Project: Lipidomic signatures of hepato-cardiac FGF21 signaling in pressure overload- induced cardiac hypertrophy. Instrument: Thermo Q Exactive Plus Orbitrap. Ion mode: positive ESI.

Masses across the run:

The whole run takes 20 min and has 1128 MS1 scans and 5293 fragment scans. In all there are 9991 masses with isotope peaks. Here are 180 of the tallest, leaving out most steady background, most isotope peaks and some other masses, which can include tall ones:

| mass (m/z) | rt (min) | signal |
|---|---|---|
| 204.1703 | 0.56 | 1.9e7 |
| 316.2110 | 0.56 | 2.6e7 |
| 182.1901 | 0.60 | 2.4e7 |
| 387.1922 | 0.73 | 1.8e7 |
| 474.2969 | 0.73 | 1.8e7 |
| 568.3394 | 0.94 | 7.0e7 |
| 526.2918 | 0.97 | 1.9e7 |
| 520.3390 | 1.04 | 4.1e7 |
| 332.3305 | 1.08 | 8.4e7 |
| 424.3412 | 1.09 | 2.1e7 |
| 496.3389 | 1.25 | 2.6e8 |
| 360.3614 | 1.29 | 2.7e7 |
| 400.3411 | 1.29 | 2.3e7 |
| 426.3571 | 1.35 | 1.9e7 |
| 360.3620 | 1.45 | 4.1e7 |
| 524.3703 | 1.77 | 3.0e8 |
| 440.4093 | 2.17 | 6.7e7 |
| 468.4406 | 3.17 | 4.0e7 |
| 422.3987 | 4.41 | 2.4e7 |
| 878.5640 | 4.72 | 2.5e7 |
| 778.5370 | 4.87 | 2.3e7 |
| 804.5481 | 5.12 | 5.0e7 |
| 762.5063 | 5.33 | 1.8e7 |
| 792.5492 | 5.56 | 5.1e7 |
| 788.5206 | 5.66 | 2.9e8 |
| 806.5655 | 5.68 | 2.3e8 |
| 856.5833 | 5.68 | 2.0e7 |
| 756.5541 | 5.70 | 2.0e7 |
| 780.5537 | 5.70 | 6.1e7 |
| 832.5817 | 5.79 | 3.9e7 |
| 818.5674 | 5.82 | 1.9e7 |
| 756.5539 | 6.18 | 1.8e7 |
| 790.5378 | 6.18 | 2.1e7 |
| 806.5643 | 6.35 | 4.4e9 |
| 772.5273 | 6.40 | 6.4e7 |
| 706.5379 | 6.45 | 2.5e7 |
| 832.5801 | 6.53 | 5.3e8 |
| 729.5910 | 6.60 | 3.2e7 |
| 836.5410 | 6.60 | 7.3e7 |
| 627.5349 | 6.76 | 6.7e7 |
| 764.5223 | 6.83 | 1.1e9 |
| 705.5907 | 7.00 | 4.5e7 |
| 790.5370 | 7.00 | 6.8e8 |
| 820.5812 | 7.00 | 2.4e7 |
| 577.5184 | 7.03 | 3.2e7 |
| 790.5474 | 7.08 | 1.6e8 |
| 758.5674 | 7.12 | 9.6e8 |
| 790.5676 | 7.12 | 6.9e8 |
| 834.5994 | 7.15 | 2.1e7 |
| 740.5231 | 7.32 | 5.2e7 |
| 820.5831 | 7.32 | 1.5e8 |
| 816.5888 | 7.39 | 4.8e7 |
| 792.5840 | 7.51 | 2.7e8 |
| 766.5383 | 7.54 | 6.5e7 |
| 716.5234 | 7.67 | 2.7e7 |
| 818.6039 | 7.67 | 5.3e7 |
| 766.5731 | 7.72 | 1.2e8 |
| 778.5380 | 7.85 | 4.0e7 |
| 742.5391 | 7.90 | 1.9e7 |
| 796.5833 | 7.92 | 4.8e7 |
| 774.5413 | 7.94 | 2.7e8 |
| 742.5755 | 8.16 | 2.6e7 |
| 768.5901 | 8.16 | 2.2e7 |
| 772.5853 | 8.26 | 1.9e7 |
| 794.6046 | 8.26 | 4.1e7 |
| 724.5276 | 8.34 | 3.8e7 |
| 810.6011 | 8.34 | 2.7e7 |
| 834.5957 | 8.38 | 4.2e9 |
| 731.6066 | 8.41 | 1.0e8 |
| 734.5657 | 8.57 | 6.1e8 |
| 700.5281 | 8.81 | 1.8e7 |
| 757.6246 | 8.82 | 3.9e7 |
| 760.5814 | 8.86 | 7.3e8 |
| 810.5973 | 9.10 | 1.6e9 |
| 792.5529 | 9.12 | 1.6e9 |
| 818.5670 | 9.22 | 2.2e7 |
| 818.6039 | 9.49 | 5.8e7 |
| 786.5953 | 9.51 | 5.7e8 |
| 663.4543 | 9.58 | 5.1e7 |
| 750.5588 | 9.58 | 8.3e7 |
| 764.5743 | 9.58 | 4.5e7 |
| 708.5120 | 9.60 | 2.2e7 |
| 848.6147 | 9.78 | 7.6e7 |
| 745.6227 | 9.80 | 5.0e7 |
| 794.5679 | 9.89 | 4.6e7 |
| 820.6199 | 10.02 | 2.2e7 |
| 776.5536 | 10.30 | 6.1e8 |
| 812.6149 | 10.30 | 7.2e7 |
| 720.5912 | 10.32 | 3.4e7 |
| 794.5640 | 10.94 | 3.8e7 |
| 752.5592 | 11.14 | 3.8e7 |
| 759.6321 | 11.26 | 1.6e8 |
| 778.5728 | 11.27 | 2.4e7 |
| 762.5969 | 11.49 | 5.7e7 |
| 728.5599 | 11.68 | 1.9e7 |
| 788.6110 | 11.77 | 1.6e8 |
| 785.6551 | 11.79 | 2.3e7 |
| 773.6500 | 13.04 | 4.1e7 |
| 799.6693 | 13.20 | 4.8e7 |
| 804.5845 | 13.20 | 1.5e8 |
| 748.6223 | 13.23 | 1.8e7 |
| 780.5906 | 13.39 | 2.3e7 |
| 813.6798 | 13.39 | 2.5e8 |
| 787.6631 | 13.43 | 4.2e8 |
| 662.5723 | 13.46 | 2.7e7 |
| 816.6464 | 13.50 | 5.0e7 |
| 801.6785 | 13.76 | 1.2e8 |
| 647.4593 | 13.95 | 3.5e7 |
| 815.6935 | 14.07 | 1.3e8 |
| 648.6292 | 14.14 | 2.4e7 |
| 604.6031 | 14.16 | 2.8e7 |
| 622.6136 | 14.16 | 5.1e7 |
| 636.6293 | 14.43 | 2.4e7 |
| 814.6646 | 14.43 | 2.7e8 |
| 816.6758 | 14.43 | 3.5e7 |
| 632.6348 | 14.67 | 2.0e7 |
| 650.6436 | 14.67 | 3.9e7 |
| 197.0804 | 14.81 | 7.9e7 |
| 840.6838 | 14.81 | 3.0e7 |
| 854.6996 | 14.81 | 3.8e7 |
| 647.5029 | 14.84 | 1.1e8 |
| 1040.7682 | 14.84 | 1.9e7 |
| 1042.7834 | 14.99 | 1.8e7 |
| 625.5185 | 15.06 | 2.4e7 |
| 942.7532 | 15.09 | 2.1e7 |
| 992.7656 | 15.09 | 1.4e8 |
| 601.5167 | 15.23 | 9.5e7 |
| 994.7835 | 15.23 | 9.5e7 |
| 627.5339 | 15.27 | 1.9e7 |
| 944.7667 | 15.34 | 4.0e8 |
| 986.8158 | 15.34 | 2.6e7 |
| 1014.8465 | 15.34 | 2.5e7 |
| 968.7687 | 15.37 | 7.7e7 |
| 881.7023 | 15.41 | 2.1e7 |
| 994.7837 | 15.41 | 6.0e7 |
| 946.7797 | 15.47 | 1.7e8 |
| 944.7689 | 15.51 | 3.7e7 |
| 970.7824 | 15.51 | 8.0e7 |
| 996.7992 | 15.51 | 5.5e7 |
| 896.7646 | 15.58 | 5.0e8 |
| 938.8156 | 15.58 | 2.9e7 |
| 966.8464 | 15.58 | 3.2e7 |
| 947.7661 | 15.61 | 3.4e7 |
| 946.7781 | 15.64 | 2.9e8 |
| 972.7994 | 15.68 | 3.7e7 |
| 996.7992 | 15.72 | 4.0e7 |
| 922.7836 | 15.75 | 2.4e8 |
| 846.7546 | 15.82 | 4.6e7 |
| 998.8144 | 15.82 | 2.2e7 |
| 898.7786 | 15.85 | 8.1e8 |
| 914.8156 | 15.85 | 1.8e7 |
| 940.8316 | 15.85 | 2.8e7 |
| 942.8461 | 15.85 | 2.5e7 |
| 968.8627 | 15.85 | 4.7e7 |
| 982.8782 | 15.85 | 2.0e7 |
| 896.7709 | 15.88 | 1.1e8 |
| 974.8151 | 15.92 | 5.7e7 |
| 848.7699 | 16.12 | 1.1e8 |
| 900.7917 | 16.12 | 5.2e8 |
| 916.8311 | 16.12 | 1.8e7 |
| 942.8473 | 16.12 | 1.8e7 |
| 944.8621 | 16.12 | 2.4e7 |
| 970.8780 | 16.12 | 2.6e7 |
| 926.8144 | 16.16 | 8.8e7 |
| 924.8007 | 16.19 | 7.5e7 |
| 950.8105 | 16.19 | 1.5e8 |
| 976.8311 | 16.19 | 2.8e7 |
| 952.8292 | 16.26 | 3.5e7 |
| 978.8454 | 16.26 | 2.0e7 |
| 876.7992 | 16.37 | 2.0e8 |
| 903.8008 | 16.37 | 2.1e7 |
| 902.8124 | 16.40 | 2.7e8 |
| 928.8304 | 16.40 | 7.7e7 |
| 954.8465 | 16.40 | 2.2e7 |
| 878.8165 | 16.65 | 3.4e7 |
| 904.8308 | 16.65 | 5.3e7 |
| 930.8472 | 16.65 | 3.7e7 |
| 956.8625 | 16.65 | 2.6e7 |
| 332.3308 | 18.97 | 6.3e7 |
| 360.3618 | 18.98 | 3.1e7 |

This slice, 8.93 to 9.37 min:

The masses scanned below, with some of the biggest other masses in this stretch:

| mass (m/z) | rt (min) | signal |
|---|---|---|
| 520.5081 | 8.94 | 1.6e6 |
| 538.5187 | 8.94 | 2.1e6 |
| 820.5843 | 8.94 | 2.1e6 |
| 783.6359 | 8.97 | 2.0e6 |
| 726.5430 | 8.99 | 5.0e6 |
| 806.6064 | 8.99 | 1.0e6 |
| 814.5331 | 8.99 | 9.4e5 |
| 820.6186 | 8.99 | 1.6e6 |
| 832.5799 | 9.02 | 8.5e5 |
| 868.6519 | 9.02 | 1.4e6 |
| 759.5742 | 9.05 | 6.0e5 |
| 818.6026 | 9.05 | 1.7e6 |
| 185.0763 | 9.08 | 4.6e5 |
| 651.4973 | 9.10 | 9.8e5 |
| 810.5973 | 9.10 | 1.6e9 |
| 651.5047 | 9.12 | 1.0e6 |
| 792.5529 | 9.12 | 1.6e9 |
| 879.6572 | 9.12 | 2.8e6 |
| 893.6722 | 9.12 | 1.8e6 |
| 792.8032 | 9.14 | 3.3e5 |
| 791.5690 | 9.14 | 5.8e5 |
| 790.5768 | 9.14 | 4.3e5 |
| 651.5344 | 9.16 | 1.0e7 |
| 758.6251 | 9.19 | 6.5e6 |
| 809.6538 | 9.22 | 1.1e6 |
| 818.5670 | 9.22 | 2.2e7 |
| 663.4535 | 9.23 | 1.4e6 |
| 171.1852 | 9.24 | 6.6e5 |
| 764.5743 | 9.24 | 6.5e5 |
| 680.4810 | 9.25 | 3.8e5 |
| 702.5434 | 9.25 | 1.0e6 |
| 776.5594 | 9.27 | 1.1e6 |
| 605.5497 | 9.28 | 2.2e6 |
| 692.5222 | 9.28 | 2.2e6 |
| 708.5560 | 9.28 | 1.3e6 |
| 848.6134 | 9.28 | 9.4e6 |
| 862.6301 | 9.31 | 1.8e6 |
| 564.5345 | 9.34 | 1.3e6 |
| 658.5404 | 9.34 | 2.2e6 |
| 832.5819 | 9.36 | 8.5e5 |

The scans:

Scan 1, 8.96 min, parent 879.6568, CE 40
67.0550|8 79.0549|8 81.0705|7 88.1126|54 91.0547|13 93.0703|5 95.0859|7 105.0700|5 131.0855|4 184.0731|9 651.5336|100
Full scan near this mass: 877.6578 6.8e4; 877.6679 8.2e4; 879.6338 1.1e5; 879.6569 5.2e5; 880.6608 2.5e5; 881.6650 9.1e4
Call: Tentative composition C50H92N2O8P+. This ion alone may not settle the call.
Peaks:
- 67.0550 C5H7+
- 79.0549 C6H7+
- 81.0705 C6H9+
- 88.1126 C5H14N+
- 91.0547 C7H7+
- 93.0703 C7H9+
- 95.0859 C7H11+
- 105.0700 C8H9+
- 131.0855 C10H11+
- 184.0731 C5H15NO4P+

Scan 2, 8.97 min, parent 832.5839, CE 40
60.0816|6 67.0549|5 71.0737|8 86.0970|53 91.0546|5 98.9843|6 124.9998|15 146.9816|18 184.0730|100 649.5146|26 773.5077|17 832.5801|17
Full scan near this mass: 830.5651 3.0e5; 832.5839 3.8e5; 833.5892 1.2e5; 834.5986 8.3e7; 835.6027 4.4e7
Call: Tentative composition C46H84NNaO8P+. Class: Glycerophospholipids.
Peaks:
- 60.0816 C3H10N+
- 67.0549 C5H7+
- 86.0970 C5H12N+
- 91.0546 C7H7+
- 146.9816 C2H5NaO4P+
- 773.5077 C43H75NaO8P+ (C3H9N lost)
- 832.5801 precursor

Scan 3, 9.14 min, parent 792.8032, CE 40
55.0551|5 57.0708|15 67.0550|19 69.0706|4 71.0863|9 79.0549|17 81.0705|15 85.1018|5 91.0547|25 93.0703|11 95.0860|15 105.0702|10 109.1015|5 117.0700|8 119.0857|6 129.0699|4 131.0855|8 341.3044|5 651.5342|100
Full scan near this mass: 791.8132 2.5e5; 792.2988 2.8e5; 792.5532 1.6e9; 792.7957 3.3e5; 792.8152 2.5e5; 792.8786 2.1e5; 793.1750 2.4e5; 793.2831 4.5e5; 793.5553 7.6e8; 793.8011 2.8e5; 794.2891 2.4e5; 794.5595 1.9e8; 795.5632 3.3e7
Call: By mass alone: 131.0855 C10H11+, 119.0857 C9H11+, 117.0700 C9H9+, 109.1015 C8H13+, 105.0702 C8H9+, 95.0860 C7H11+, 93.0703 C7H9+, 91.0547 C7H7+, 81.0705 C6H9+, 79.0549 C6H7+, 71.0863 C5H11+, 67.0550 C5H7+, 57.0708 C4H9+, 55.0551 C4H7+. The spectrum may be mixed.

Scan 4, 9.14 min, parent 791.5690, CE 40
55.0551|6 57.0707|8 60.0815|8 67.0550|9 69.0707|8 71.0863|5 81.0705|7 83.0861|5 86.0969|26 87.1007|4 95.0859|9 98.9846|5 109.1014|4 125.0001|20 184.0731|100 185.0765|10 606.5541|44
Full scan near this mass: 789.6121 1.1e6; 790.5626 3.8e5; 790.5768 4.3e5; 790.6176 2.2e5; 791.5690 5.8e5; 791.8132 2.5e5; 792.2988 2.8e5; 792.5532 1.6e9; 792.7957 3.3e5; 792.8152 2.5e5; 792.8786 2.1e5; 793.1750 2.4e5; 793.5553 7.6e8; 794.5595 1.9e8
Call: Tentatively the lipid PE O-40:8 (C45H76NO7P, [M+NH4]+). This ion alone may not settle the call.
Peaks:
- 55.0551 C4H7+
- 57.0707 C4H9+
- 60.0815 C3H10N+
- 67.0550 C5H7+
- 69.0707 C5H9+
- 71.0863 C5H11+
- 81.0705 C6H9+
- 83.0861 C6H11+
- 86.0969 C5H12N+
- 95.0859 C7H11+
- 98.9846 H4O4P+
- 109.1014 C8H13+
- 125.0001 C2H6O4P+
- 184.0731 C5H15NO4P+

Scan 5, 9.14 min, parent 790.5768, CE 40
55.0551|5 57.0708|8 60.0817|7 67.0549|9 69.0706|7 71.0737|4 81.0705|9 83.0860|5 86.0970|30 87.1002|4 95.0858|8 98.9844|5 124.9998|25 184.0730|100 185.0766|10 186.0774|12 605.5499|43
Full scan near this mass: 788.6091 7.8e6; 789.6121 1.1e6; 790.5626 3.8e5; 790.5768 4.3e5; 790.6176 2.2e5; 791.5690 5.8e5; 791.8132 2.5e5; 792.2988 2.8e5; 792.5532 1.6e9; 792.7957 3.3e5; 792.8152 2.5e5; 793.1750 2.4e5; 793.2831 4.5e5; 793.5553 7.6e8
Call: Likely the lipid PC O-38:7 (C46H80NO7P, [M+H]+). The spectrum may be mixed.
Peaks:
- 55.0551 C4H7+
- 57.0708 C4H9+
- 60.0817 C3H10N+
- 67.0549 C5H7+
- 69.0706 C5H9+
- 81.0705 C6H9+
- 83.0860 C6H11+
- 86.0970 C5H12N+
- 95.0858 C7H11+
- 98.9844 H4O4P+
- 124.9998 C2H6O4P+
- 184.0730 C5H15NO4P+
- 605.5499 C39H73O4+

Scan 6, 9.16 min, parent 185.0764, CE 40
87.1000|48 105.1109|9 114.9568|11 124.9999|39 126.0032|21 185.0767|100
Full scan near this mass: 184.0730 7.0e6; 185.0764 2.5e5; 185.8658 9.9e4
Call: Ion formula C5H15NO4P+; adduct and structure open. The selected precursor is its M+1 isotope peak.

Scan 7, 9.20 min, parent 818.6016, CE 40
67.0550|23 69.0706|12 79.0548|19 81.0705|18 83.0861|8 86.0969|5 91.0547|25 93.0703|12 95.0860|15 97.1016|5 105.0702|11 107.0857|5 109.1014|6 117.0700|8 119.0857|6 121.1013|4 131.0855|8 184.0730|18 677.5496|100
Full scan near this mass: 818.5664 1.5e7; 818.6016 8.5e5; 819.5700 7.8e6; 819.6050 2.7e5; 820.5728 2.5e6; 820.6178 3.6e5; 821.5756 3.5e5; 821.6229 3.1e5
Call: Likely the lipid PC O-40:7 (C48H84NO7P, [M+H]+). A better scan would help confirm this. The spectrum may be mixed.
Peaks:
- 67.0550 C5H7+
- 69.0706 C5H9+
- 79.0548 C6H7+
- 81.0705 C6H9+
- 83.0861 C6H11+
- 86.0969 C5H12N+
- 91.0547 C7H7+
- 93.0703 C7H9+
- 95.0860 C7H11+
- 97.1016 C7H13+
- 105.0702 C8H9+
- 107.0857 C8H11+
- 109.1014 C8H13+
- 117.0700 C9H9+
- 119.0857 C9H11+
- 121.1013 C9H13+
- 131.0855 C10H11+
- 184.0730 C5H15NO4P+

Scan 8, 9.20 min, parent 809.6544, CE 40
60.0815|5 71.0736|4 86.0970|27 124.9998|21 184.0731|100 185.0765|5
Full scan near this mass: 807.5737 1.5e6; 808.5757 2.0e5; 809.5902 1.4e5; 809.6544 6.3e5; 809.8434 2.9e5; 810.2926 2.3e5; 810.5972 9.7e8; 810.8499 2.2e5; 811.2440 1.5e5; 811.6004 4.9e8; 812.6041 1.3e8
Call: By mass alone: 86.0970 C5H12N+, 60.0815 C3H10N+.

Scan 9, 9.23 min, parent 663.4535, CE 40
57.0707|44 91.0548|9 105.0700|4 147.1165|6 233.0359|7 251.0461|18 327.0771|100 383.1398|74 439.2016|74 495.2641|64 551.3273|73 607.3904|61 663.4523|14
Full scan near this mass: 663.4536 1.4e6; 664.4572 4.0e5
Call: By mass alone: 147.1165 C11H15+, 91.0548 C7H7+, 57.0707 C4H9+.

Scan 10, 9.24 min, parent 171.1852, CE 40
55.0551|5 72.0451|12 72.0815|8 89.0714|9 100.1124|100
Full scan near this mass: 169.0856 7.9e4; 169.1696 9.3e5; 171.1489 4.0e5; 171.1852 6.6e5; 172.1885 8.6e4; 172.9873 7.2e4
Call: Likely formula C10H22N2 ([M+H]+, ion C10H23N2+).
Peaks:
- 55.0551 C4H7+
- 72.0815 C4H10N+ (C6H13N lost)
- 100.1124 C6H14N+ (C4H9N lost)

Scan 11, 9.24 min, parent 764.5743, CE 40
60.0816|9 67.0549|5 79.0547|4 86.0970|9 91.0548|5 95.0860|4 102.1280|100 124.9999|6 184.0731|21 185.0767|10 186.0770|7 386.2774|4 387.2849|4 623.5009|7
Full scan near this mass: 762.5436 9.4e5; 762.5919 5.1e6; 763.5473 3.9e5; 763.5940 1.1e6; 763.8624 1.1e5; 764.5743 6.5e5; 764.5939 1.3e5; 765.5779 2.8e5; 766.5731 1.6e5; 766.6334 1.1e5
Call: By mass alone: 102.1280 C6H16N+, 91.0548 C7H7+, 86.0970 C5H12N+, 67.0549 C5H7+, 60.0816 C3H10N+.

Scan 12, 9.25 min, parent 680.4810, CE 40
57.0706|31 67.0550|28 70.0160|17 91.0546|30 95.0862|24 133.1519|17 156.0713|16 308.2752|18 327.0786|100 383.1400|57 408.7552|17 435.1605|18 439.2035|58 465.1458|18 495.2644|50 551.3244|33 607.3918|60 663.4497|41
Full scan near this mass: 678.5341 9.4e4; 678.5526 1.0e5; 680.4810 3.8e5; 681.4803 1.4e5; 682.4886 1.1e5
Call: Tentative composition C42H67NO4P+. Class: Organic phosphoric acids and derivatives.
Ranked candidates for C42H63O4P [M+NH4]+:
- Tris(2,4-di-tert-butylphenyl)phosphate, CC(C)(C)c1ccc(OP(=O)(Oc2ccc(C(C)(C)C)cc2C(C)(C)C)Oc2ccc(C(C)(C)C)cc2C(C)(C)C)c(C(C)(C)C)c1 19%
- tris[4-(2,4,4-trimethylpentan-2-yl)phenyl] phosphate, CC(C)(C)CC(C)(C)c1ccc(OP(=O)(Oc2ccc(C(C)(C)CC(C)(C)C)cc2)Oc2ccc(C(C)(C)CC(C)(C)C)cc2)cc1 4%
- tris(3,5-ditert-butylphenyl) phosphate, CC(C)(C)c1cc(OP(=O)(Oc2cc(C(C)(C)C)cc(C(C)(C)C)c2)Oc2cc(C(C)(C)C)cc(C(C)(C)C)c2)cc(C(C)(C)C)c1 3%
- something else 74%
Peaks:
- 57.0706 C4H9+
- 67.0550 C5H7+
- 91.0546 C7H7+
- 95.0862 C7H11+
- 327.0786 C18H16O4P+
- 383.1400 C22H24O4P+
- 439.2035 C26H32O4P+
- 495.2644 C30H40O4P+
- 607.3918 C38H56O4P+ (C4H11N lost)

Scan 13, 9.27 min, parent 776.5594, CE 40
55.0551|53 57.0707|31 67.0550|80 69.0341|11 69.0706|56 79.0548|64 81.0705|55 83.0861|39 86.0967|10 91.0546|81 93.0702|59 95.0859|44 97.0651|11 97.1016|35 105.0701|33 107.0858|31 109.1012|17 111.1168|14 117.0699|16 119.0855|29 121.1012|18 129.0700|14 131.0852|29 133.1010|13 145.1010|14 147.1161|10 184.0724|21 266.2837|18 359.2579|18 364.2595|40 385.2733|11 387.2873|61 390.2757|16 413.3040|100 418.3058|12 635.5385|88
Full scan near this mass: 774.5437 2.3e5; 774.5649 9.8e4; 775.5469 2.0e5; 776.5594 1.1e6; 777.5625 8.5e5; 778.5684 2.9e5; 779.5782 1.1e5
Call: Tentative composition C45H79NO7P+.
Peaks:
- 55.0551 C4H7+
- 57.0707 C4H9+
- 67.0550 C5H7+
- 69.0341 C4H5O+
- 69.0706 C5H9+
- 79.0548 C6H7+
- 81.0705 C6H9+
- 83.0861 C6H11+
- 86.0967 C5H12N+
- 91.0546 C7H7+
- 93.0702 C7H9+
- 95.0859 C7H11+
- 97.0651 C6H9O+
- 97.1016 C7H13+
- 105.0701 C8H9+
- 107.0858 C8H11+
- 109.1012 C8H13+
- 111.1168 C8H15+
- 117.0699 C9H9+
- 119.0855 C9H11+
- 121.1012 C9H13+
- 129.0700 C10H9+
- 131.0852 C10H11+
- 133.1010 C10H13+
- 145.1010 C11H13+
- 266.2837 C18H36N+
- 359.2579 C23H35O3+
- 390.2757 C20H41NO4P+

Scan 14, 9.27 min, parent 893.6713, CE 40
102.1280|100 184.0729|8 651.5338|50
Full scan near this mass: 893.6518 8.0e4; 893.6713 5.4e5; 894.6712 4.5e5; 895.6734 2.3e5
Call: Tentative composition C51H94N2O8P+.
Peaks:
- 102.1280 C6H16N+
- 184.0729 C5H15NO4P+

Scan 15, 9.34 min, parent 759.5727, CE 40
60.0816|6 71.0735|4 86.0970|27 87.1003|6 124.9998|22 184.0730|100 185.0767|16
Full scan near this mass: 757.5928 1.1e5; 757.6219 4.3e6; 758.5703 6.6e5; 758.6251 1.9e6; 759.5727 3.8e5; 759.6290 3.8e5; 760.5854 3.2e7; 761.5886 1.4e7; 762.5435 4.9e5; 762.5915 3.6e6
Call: [M+H]+ of PC 34:2, C42H80NO8P. The selected precursor is its M+1 isotope peak.

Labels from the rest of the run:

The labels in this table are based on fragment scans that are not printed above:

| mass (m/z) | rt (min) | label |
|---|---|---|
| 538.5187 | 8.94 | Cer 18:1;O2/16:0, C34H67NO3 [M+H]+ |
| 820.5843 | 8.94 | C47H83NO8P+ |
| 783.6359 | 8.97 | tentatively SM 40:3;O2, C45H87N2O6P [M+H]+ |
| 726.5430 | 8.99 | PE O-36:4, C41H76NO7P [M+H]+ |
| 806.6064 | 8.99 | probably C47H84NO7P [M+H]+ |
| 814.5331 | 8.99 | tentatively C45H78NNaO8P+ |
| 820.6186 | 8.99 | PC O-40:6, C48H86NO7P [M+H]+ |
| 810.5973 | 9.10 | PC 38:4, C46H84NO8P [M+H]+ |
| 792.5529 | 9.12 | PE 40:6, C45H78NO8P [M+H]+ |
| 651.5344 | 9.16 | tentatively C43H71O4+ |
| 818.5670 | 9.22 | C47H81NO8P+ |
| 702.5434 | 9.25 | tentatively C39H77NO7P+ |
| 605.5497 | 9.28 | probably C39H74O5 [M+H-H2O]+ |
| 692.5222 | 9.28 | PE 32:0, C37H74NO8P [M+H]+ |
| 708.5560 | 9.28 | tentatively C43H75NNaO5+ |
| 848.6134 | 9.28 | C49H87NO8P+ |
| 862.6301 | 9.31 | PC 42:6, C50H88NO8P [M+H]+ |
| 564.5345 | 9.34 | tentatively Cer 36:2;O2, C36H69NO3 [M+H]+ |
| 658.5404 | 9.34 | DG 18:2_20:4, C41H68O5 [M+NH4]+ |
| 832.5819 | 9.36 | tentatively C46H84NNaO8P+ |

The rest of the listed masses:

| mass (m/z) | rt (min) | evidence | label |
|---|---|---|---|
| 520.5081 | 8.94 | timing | probably [M+H-H2O]+ of the molecule that gives 538.5187 (Cer 18:1;O2/16:0) |
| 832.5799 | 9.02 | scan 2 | tentatively C46H84NNaO8P+ |
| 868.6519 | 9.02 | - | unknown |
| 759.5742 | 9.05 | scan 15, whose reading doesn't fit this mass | unknown |
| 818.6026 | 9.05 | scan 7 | likely PC O-40:7, C48H84NO7P [M+H]+ (the spectrum may be mixed) |
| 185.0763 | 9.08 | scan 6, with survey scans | probably an isotope peak of 184.0730 |
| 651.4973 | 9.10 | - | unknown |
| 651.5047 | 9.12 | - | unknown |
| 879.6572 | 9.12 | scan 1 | tentatively C50H92N2O8P+ |
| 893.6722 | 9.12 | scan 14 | tentatively C51H94N2O8P+ |
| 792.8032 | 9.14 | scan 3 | unknown |
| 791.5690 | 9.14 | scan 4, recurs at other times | tentatively PE O-40:8, C45H76NO7P [M+NH4]+ (perhaps background, or a peak's tail) |
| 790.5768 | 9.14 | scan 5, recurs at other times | likely PC O-38:7, C46H80NO7P [M+H]+ (the spectrum may be mixed) (perhaps background, or a peak's tail) |
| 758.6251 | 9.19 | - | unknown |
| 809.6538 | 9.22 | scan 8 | unknown |
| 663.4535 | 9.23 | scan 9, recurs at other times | unknown (perhaps background, or a peak's tail) |
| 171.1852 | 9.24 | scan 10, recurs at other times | probably C10H22N2 [M+H]+ (perhaps background, or a peak's tail) |
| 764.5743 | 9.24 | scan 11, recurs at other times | unknown (perhaps background, or a peak's tail) |
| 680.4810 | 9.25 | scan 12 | tentatively C42H67NO4P+ |
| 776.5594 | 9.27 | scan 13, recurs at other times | tentatively C45H79NO7P+ (perhaps background, or a peak's tail) |

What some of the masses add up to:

- At 8.94 min, 2 masses probably come from one molecule, Cer 18:1;O2/16:0 (C34H67NO3): 538.5187 [M+H]+ and 520.5081 [M+H-H2O]+.